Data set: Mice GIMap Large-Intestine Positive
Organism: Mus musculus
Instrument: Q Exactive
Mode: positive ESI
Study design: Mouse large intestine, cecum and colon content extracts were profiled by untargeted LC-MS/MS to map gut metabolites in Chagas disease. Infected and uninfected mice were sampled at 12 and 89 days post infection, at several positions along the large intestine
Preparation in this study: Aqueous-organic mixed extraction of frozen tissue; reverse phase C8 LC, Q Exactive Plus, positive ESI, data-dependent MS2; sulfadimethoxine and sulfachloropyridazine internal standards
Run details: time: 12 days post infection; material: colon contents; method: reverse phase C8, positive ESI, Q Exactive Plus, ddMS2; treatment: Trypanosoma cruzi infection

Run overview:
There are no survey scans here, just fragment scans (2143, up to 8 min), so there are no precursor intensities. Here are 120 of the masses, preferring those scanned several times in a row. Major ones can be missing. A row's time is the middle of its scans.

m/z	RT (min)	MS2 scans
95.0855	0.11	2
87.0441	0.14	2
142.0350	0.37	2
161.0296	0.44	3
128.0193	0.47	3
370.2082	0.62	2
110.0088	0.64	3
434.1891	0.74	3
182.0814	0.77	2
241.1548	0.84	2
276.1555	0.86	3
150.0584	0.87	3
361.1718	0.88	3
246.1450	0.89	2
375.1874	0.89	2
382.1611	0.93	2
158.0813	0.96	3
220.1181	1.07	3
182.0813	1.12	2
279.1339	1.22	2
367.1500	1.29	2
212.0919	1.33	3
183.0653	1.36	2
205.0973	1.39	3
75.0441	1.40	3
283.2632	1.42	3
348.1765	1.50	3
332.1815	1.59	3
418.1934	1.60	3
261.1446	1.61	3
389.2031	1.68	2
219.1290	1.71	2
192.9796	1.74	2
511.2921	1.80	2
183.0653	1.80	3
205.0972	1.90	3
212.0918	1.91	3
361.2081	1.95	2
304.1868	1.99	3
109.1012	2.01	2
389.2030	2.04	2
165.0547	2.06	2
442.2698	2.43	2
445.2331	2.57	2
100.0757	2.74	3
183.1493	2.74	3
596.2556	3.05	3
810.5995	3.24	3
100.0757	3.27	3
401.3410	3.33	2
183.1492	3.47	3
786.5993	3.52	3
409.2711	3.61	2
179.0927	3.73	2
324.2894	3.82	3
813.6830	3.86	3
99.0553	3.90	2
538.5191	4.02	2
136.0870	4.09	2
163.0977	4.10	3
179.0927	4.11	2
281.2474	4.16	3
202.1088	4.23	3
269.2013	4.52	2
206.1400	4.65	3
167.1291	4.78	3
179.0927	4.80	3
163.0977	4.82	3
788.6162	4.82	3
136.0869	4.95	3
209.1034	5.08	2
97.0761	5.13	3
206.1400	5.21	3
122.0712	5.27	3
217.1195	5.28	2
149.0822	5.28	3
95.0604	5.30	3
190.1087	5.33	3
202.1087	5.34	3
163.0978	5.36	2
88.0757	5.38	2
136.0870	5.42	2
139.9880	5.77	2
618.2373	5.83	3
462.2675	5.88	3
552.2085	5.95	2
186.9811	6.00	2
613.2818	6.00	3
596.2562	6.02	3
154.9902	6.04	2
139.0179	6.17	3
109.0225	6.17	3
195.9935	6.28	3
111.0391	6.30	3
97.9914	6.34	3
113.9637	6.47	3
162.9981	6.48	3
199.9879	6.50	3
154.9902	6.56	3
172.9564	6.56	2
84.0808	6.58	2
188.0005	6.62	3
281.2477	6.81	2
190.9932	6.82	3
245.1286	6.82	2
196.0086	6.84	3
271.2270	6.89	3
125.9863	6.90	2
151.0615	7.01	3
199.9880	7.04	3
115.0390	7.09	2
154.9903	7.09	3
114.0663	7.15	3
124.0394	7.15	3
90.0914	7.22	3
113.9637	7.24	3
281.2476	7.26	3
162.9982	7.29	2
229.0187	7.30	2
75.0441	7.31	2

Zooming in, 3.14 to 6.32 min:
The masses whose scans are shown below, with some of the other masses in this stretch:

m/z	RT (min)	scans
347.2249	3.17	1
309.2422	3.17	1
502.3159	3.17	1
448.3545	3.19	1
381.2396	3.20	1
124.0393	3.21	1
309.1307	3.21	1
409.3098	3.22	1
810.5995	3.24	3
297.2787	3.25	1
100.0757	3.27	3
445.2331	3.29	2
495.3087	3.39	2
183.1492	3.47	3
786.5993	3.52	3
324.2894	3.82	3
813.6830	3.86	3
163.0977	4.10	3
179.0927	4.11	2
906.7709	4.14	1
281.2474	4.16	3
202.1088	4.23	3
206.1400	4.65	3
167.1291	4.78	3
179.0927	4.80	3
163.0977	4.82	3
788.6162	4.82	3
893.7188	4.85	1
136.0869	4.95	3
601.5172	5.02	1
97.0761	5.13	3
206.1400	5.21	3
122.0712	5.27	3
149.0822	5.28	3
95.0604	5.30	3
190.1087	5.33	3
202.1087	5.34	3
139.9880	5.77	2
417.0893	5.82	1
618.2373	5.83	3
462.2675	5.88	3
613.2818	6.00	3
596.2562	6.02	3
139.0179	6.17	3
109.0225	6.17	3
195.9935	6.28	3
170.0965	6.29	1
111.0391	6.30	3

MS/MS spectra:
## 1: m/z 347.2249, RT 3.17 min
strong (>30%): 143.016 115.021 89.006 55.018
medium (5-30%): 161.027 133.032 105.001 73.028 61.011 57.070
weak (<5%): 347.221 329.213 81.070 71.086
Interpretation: [M+H]+ of C18H34O4S; a weak lead is 3-(3-dodecoxy-3-oxopropyl)sulfanylpropanoic acid, CCCCCCCCCCCCOC(=O)CCSCCC(=O)O or something close to it. Likely class: Carboxylic acids and derivatives.
Assigned peaks: m/z 55.018 C3H3O+ | m/z 57.070 C4H9+ | m/z 61.011 C2H5S+ | m/z 71.086 C5H11+ | m/z 73.028 C3H5O2+ | m/z 89.006 C3H5OS+ | m/z 105.001 C3H5O2S+ | m/z 115.021 C5H7OS+ | m/z 133.032 C5H9O2S+ | m/z 143.016 C6H7O2S+ | m/z 161.027 C6H9O3S+ | m/z 347.221 precursor

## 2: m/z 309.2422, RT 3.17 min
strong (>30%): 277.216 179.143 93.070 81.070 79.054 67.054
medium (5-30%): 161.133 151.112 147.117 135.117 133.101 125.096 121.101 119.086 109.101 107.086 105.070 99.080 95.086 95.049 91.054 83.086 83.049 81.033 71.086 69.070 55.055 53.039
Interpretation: Tentatively the lipid FA 18:3;O methyl ester (C19H32O3, [M+H]+).
Assigned peaks: m/z 53.039 C4H5+ | m/z 55.055 C4H7+ | m/z 67.054 C5H7+ | m/z 69.070 C5H9+ | m/z 71.086 C5H11+ | m/z 79.054 C6H7+ | m/z 81.033 C5H5O+ | m/z 81.070 C6H9+ | m/z 83.049 C5H7O+ | m/z 83.086 C6H11+ | m/z 91.054 C7H7+ | m/z 93.070 C7H9+ | m/z 95.049 C6H7O+ | m/z 95.086 C7H11+ | m/z 99.080 C6H11O+ | m/z 105.070 C8H9+ | m/z 107.086 C8H11+ | m/z 109.101 C8H13+ | m/z 119.086 C9H11+ | m/z 121.101 C9H13+ | m/z 125.096 C8H13O+ | m/z 133.101 C10H13+ | m/z 135.117 C10H15+ | m/z 147.117 C11H15+ | m/z 151.112 C10H15O+ | m/z 161.133 C12H17+ | m/z 179.143 C12H19O+ | m/z 277.216 C18H29O2+

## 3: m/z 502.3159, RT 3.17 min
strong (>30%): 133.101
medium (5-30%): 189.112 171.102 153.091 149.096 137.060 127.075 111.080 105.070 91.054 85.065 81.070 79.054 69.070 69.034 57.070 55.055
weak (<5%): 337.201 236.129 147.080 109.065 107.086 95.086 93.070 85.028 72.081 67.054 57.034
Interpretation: Likely CCCc1ccc(C2OC(C(O)CO)C3OC(c4ccc(CCC)cc4)OC(CCC)C3O2)cc1 (C29H40O6, [M+NH4]+). Likely class: Benzene and substituted derivatives.
Candidates for C29H40O6 [M+NH4]+, with the chance of each: CCCc1ccc(C2OC(C(O)CO)C3OC(c4ccc(CCC)cc4)OC(CCC)C3O2)cc1 0.80 | other 0.20
Assigned peaks: m/z 55.055 C4H7+ | m/z 57.034 C3H5O+ | m/z 57.070 C4H9+ | m/z 67.054 C5H7+ | m/z 69.034 C4H5O+ | m/z 69.070 C5H9+ | m/z 79.054 C6H7+ | m/z 81.070 C6H9+ | m/z 85.028 C4H5O2+ | m/z 85.065 C5H9O+ | m/z 91.054 C7H7+ benzyl/tropylium | m/z 93.070 C7H9+ | m/z 105.070 C8H9+ | m/z 107.086 C8H11+ | m/z 109.065 C7H9O+ | m/z 111.080 C7H11O+ | m/z 127.075 C7H11O2+ | m/z 133.101 C10H13+ | m/z 137.060 C8H9O2+ | m/z 149.096 C10H13O+ | m/z 153.091 C9H13O2+ | m/z 171.102 C9H15O3+ | m/z 189.112 C9H17O4+ | m/z 236.129 C13H18NO3+

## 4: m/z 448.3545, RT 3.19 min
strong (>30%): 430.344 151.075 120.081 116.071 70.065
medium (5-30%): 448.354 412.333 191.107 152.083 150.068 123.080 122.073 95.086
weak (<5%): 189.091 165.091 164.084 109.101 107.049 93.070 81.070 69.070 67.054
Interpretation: Losses from the precursor: H2O to 430.344, 2 H2O to 412.333. Candidate ion formulas, none certain: C26H46N3O3+ 0.62. Top candidate: [M+H]+ of C26H45N3O3. If C26H46N3O3+: assigned ions: 430.344 C26H44N3O2+, 412.333 C26H42N3O+, 191.107 C12H15O2+, 151.075 C9H11O2+, 123.080 C8H11O+, 120.081 C8H10N+, 116.071 C5H10NO2+, 95.086 C7H11+, 81.070 C6H9+, 70.065 C4H8N+, 67.054 C5H7+. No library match.

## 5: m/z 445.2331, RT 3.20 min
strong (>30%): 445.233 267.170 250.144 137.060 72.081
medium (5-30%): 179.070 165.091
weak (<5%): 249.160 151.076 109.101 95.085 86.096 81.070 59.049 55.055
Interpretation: [M+H]+ of C24H32N2O6; best candidate, uncertain: JBIR-94, COc1cc(CCC(=O)NCCCCNC(=O)CCc2ccc(O)c(OC)c2)ccc1O.
Candidates for C24H32N2O6 [M+H]+, with the chance of each: JBIR-94, COc1cc(CCC(=O)NCCCCNC(=O)CCc2ccc(O)c(OC)c2)ccc1O 0.66 | other 0.34
Assigned peaks: m/z 72.081 C4H10N+ | m/z 81.070 C6H9+ | m/z 95.085 C7H11+ | m/z 137.060 C8H9O2+ | m/z 151.076 C9H11O2+ | m/z 165.091 C10H13O2+ | m/z 179.070 C10H11O3+ | m/z 249.160 C14H21N2O2+ | m/z 250.144 C14H20NO3+ | m/z 267.170 C14H23N2O3+ | m/z 445.233 precursor

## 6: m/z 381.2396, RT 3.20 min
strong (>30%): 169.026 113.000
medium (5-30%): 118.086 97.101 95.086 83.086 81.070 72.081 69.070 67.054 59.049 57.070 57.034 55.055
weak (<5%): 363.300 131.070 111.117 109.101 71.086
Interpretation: Ion formula probably C18H38O6P+. This ion alone may not settle the call.
Assigned peaks: m/z 55.055 C4H7+ | m/z 57.034 C3H5O+ | m/z 57.070 C4H9+ | m/z 59.049 C3H7O+ | m/z 67.054 C5H7+ | m/z 69.070 C5H9+ | m/z 71.086 C5H11+ | m/z 81.070 C6H9+ | m/z 83.086 C6H11+ | m/z 95.086 C7H11+ | m/z 97.101 C7H13+ | m/z 109.101 C8H13+ | m/z 111.117 C8H15+ | m/z 113.000 CH6O4P+ | m/z 169.026 C4H10O5P+

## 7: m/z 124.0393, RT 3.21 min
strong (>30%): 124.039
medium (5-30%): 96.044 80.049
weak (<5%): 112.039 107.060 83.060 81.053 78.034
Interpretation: Likely nicotinic acid, O=C(O)c1cccnc1 or a close isomer (C6H5NO2, [M+H]+).
Candidates for C6H5NO2 [M+H]+, with the chance of each: nicotinic acid, O=C(O)c1cccnc1 0.37 | Isonicotinic acid, O=C(O)c1ccncc1 0.07 | 1,4-dihydrofuro[3,4-b]pyrrol-6-one, O=C1OCc2cc[nH]c21 0.03 | other 0.53
Assigned peaks: m/z 78.034 C5H4N+ | m/z 80.049 C5H6N+ | m/z 96.044 C5H6NO+ | m/z 124.039 precursor

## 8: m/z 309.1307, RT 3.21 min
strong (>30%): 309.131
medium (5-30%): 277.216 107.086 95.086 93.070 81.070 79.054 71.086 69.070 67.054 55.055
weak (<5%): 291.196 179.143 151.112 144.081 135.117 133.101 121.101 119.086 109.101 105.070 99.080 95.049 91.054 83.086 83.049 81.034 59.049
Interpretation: Ion formula probably C14H22NaO6+. A better scan would help confirm this.
Assigned peaks: m/z 55.055 C4H7+ | m/z 59.049 C3H7O+ | m/z 67.054 C5H7+ | m/z 69.070 C5H9+ | m/z 71.086 C5H11+ | m/z 79.054 C6H7+ | m/z 81.034 C5H5O+ | m/z 81.070 C6H9+ | m/z 83.049 C5H7O+ | m/z 83.086 C6H11+ | m/z 91.054 C7H7+ | m/z 93.070 C7H9+ | m/z 95.049 C6H7O+ | m/z 95.086 C7H11+ | m/z 99.080 C6H11O+ | m/z 105.070 C8H9+ | m/z 107.086 C8H11+ | m/z 109.101 C8H13+ | m/z 119.086 C9H11+ | m/z 121.101 C9H13+ | m/z 133.101 C10H13+ | m/z 135.117 C10H15+ | m/z 151.112 C10H15O+ | m/z 179.143 C12H19O+ | m/z 309.131 precursor

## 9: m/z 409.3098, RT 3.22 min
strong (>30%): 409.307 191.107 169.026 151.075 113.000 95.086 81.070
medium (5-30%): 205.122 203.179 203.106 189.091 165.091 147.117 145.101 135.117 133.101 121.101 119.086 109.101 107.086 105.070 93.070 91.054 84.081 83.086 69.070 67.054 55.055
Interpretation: Small ions: 147.117 C11H15+, 145.101 C11H13+, 135.117 C10H15+, 133.101 C10H13+, 121.101 C9H13+, 119.086 C9H11+, 109.101 C8H13+, 107.086 C8H11+, 105.070 C8H9+, 95.086 C7H11+, 93.070 C7H9+, 91.054 C7H7+, 84.081 C5H10N+, 83.086 C6H11+, 81.070 C6H9+, 69.070 C5H9+, 67.054 C5H7+, 55.055 C4H7+. Commonly read as 84.081 (lysine or pipecolate immonium), though other structures fit. No confident formula. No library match.

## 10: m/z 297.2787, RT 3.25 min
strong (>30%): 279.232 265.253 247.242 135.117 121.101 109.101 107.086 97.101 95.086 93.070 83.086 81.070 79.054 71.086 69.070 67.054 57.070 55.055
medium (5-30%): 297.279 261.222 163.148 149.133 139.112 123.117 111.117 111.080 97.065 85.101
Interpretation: Tentatively the lipid FA 18:1 methyl ester (C19H36O2, [M+H]+).
Assigned peaks: m/z 55.055 C4H7+ | m/z 57.070 C4H9+ | m/z 67.054 C5H7+ | m/z 69.070 C5H9+ | m/z 71.086 C5H11+ | m/z 79.054 C6H7+ | m/z 81.070 C6H9+ | m/z 83.086 C6H11+ | m/z 85.101 C6H13+ | m/z 93.070 C7H9+ | m/z 95.086 C7H11+ | m/z 97.065 C6H9O+ | m/z 97.101 C7H13+ | m/z 107.086 C8H11+ | m/z 109.101 C8H13+ | m/z 111.080 C7H11O+ | m/z 111.117 C8H15+ | m/z 121.101 C9H13+ | m/z 123.117 C9H15+ | m/z 135.117 C10H15+ | m/z 139.112 C9H15O+ | m/z 149.133 C11H17+ | m/z 163.148 C12H19+ | m/z 247.242 C18H31+ | m/z 265.253 C18H33O+ | m/z 297.279 precursor

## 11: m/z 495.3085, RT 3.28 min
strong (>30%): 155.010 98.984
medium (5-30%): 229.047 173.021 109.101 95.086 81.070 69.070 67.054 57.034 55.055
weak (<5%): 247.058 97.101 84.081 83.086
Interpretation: Ion C24H48O8P+, likely [M+H]+ of C24H47O8P; structure open.
Assigned peaks: m/z 55.055 C4H7+ | m/z 57.034 C3H5O+ | m/z 67.054 C5H7+ | m/z 69.070 C5H9+ | m/z 81.070 C6H9+ | m/z 83.086 C6H11+ | m/z 95.086 C7H11+ | m/z 98.984 H4O4P+ | m/z 109.101 C8H13+ | m/z 155.010 C3H8O5P+ | m/z 173.021 C3H10O6P+ | m/z 229.047 C6H14O7P+

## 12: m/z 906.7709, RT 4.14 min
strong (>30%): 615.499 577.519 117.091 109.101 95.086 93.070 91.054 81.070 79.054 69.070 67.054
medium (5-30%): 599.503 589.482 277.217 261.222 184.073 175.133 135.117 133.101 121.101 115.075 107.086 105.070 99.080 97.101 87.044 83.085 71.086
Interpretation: Ion formula probably C55H104NO8+.
Assigned peaks: m/z 67.054 C5H7+ | m/z 69.070 C5H9+ | m/z 71.086 C5H11+ | m/z 79.054 C6H7+ | m/z 81.070 C6H9+ | m/z 83.085 C6H11+ | m/z 87.044 C4H7O2+ | m/z 91.054 C7H7+ | m/z 93.070 C7H9+ | m/z 95.086 C7H11+ | m/z 97.101 C7H13+ | m/z 99.080 C6H11O+ | m/z 105.070 C8H9+ | m/z 107.086 C8H11+ | m/z 109.101 C8H13+ | m/z 115.075 C6H11O2+ | m/z 117.091 C6H13O2+ | m/z 121.101 C9H13+ | m/z 133.101 C10H13+ | m/z 135.117 C10H15+ | m/z 175.133 C9H19O3+ | m/z 261.222 C18H29O+ | m/z 277.217 C18H29O2+ | m/z 577.519 C37H69O4+ | m/z 589.482 C37H65O5+

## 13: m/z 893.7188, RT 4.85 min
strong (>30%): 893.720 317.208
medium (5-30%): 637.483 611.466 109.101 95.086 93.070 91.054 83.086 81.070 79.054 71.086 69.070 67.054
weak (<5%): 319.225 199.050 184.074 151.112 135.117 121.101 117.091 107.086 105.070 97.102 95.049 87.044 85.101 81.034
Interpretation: Ion C55H98NaO7+, likely [M+Na]+ of C55H98O7; structure open.
Assigned peaks: m/z 67.054 C5H7+ | m/z 69.070 C5H9+ | m/z 71.086 C5H11+ | m/z 79.054 C6H7+ | m/z 81.034 C5H5O+ | m/z 81.070 C6H9+ | m/z 83.086 C6H11+ | m/z 85.101 C6H13+ | m/z 87.044 C4H7O2+ | m/z 91.054 C7H7+ | m/z 93.070 C7H9+ | m/z 95.049 C6H7O+ | m/z 95.086 C7H11+ | m/z 97.102 C7H13+ | m/z 105.070 C8H9+ | m/z 107.086 C8H11+ | m/z 109.101 C8H13+ | m/z 117.091 C6H13O2+ | m/z 121.101 C9H13+ | m/z 135.117 C10H15+ | m/z 151.112 C10H15O+ | m/z 317.208 C18H30NaO3+ | m/z 319.225 C18H32NaO3+ | m/z 893.720 precursor

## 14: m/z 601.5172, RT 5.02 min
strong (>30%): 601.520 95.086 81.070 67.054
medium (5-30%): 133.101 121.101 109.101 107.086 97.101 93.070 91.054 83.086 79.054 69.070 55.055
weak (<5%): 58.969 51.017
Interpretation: Ion C39H69O4+, likely [M+H-H2O]+ of C39H70O5; structure open. Likely class: Glycerolipids.
Assigned peaks: m/z 55.055 C4H7+ | m/z 67.054 C5H7+ | m/z 69.070 C5H9+ | m/z 79.054 C6H7+ | m/z 81.070 C6H9+ | m/z 83.086 C6H11+ | m/z 91.054 C7H7+ | m/z 93.070 C7H9+ | m/z 95.086 C7H11+ | m/z 97.101 C7H13+ | m/z 107.086 C8H11+ | m/z 109.101 C8H13+ | m/z 121.101 C9H13+ | m/z 133.101 C10H13+ | m/z 601.520 precursor

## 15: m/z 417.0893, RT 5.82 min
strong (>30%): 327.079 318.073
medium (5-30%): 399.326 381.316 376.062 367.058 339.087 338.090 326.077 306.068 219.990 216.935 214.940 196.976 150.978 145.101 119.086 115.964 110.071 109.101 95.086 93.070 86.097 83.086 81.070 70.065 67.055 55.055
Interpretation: Small ions: 145.101 C11H13+, 119.086 C9H11+, 110.071 C5H8N3+, 109.101 C8H13+, 95.086 C7H11+, 93.070 C7H9+, 86.097 C5H12N+, 83.086 C6H11+, 81.070 C6H9+, 70.065 C4H8N+, 67.055 C5H7+, 55.055 C4H7+. Commonly read as 70.065 (proline immonium), though other structures fit. No confident formula. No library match.

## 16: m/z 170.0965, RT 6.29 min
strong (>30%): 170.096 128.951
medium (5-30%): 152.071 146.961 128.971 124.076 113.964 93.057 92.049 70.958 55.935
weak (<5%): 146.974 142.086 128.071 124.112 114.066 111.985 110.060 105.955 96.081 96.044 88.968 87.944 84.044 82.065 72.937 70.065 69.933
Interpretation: Composition C12H12N+; not identified further.

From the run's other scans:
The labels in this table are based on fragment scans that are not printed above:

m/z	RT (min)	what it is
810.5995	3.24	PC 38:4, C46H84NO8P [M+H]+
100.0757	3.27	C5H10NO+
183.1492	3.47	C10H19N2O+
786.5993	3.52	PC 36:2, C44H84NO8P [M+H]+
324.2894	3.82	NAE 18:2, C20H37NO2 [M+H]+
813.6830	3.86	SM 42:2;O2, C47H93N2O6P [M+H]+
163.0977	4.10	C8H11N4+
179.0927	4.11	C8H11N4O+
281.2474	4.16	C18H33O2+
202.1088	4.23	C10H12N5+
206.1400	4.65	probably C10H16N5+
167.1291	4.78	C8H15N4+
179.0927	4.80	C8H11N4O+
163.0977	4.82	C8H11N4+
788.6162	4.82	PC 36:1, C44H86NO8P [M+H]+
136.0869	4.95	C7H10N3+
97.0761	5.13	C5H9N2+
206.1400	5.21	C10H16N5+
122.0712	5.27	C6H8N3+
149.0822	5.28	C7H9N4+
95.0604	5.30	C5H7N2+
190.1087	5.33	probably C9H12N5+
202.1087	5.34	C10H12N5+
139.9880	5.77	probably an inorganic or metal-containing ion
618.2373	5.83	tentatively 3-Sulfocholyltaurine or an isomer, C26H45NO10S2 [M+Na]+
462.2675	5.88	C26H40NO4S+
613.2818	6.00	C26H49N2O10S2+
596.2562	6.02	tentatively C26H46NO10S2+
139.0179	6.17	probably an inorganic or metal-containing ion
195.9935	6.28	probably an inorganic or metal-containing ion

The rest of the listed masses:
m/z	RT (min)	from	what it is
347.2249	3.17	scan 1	tentatively 3-(3-dodecoxy-3-oxopropyl)sulfanylpropanoic acid or an isomer, C18H34O4S [M+H]+, usually a lab contaminant
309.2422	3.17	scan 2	tentatively FA 18:3;O methyl ester, C19H32O3 [M+H]+
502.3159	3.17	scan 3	likely CCCc1ccc(C2OC(C(O)CO)C3OC(c4ccc(CCC)cc4)OC(CCC)C3O2)cc1, C29H40O6 [M+NH4]+
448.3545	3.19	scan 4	not assigned
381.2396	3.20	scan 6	tentatively C18H38O6P+
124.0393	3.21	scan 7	likely nicotinic acid or an isomer, C6H5NO2 [M+H]+
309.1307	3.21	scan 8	tentatively C14H22NaO6+
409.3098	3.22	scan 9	not assigned
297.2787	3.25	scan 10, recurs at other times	tentatively FA 18:1 methyl ester, C19H36O2 [M+H]+ (perhaps background, or a peak's tail)
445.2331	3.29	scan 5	tentatively JBIR-94, C24H32N2O6 [M+H]+
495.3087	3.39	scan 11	probably C24H47O8P [M+H]+
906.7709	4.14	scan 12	tentatively C55H104NO8+
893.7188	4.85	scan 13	probably C55H98O7 [M+Na]+
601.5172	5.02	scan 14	probably C39H70O5 [M+H-H2O]+
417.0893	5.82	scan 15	not assigned
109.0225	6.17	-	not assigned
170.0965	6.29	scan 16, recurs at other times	probably C12H12N+ (perhaps background, or a peak's tail)
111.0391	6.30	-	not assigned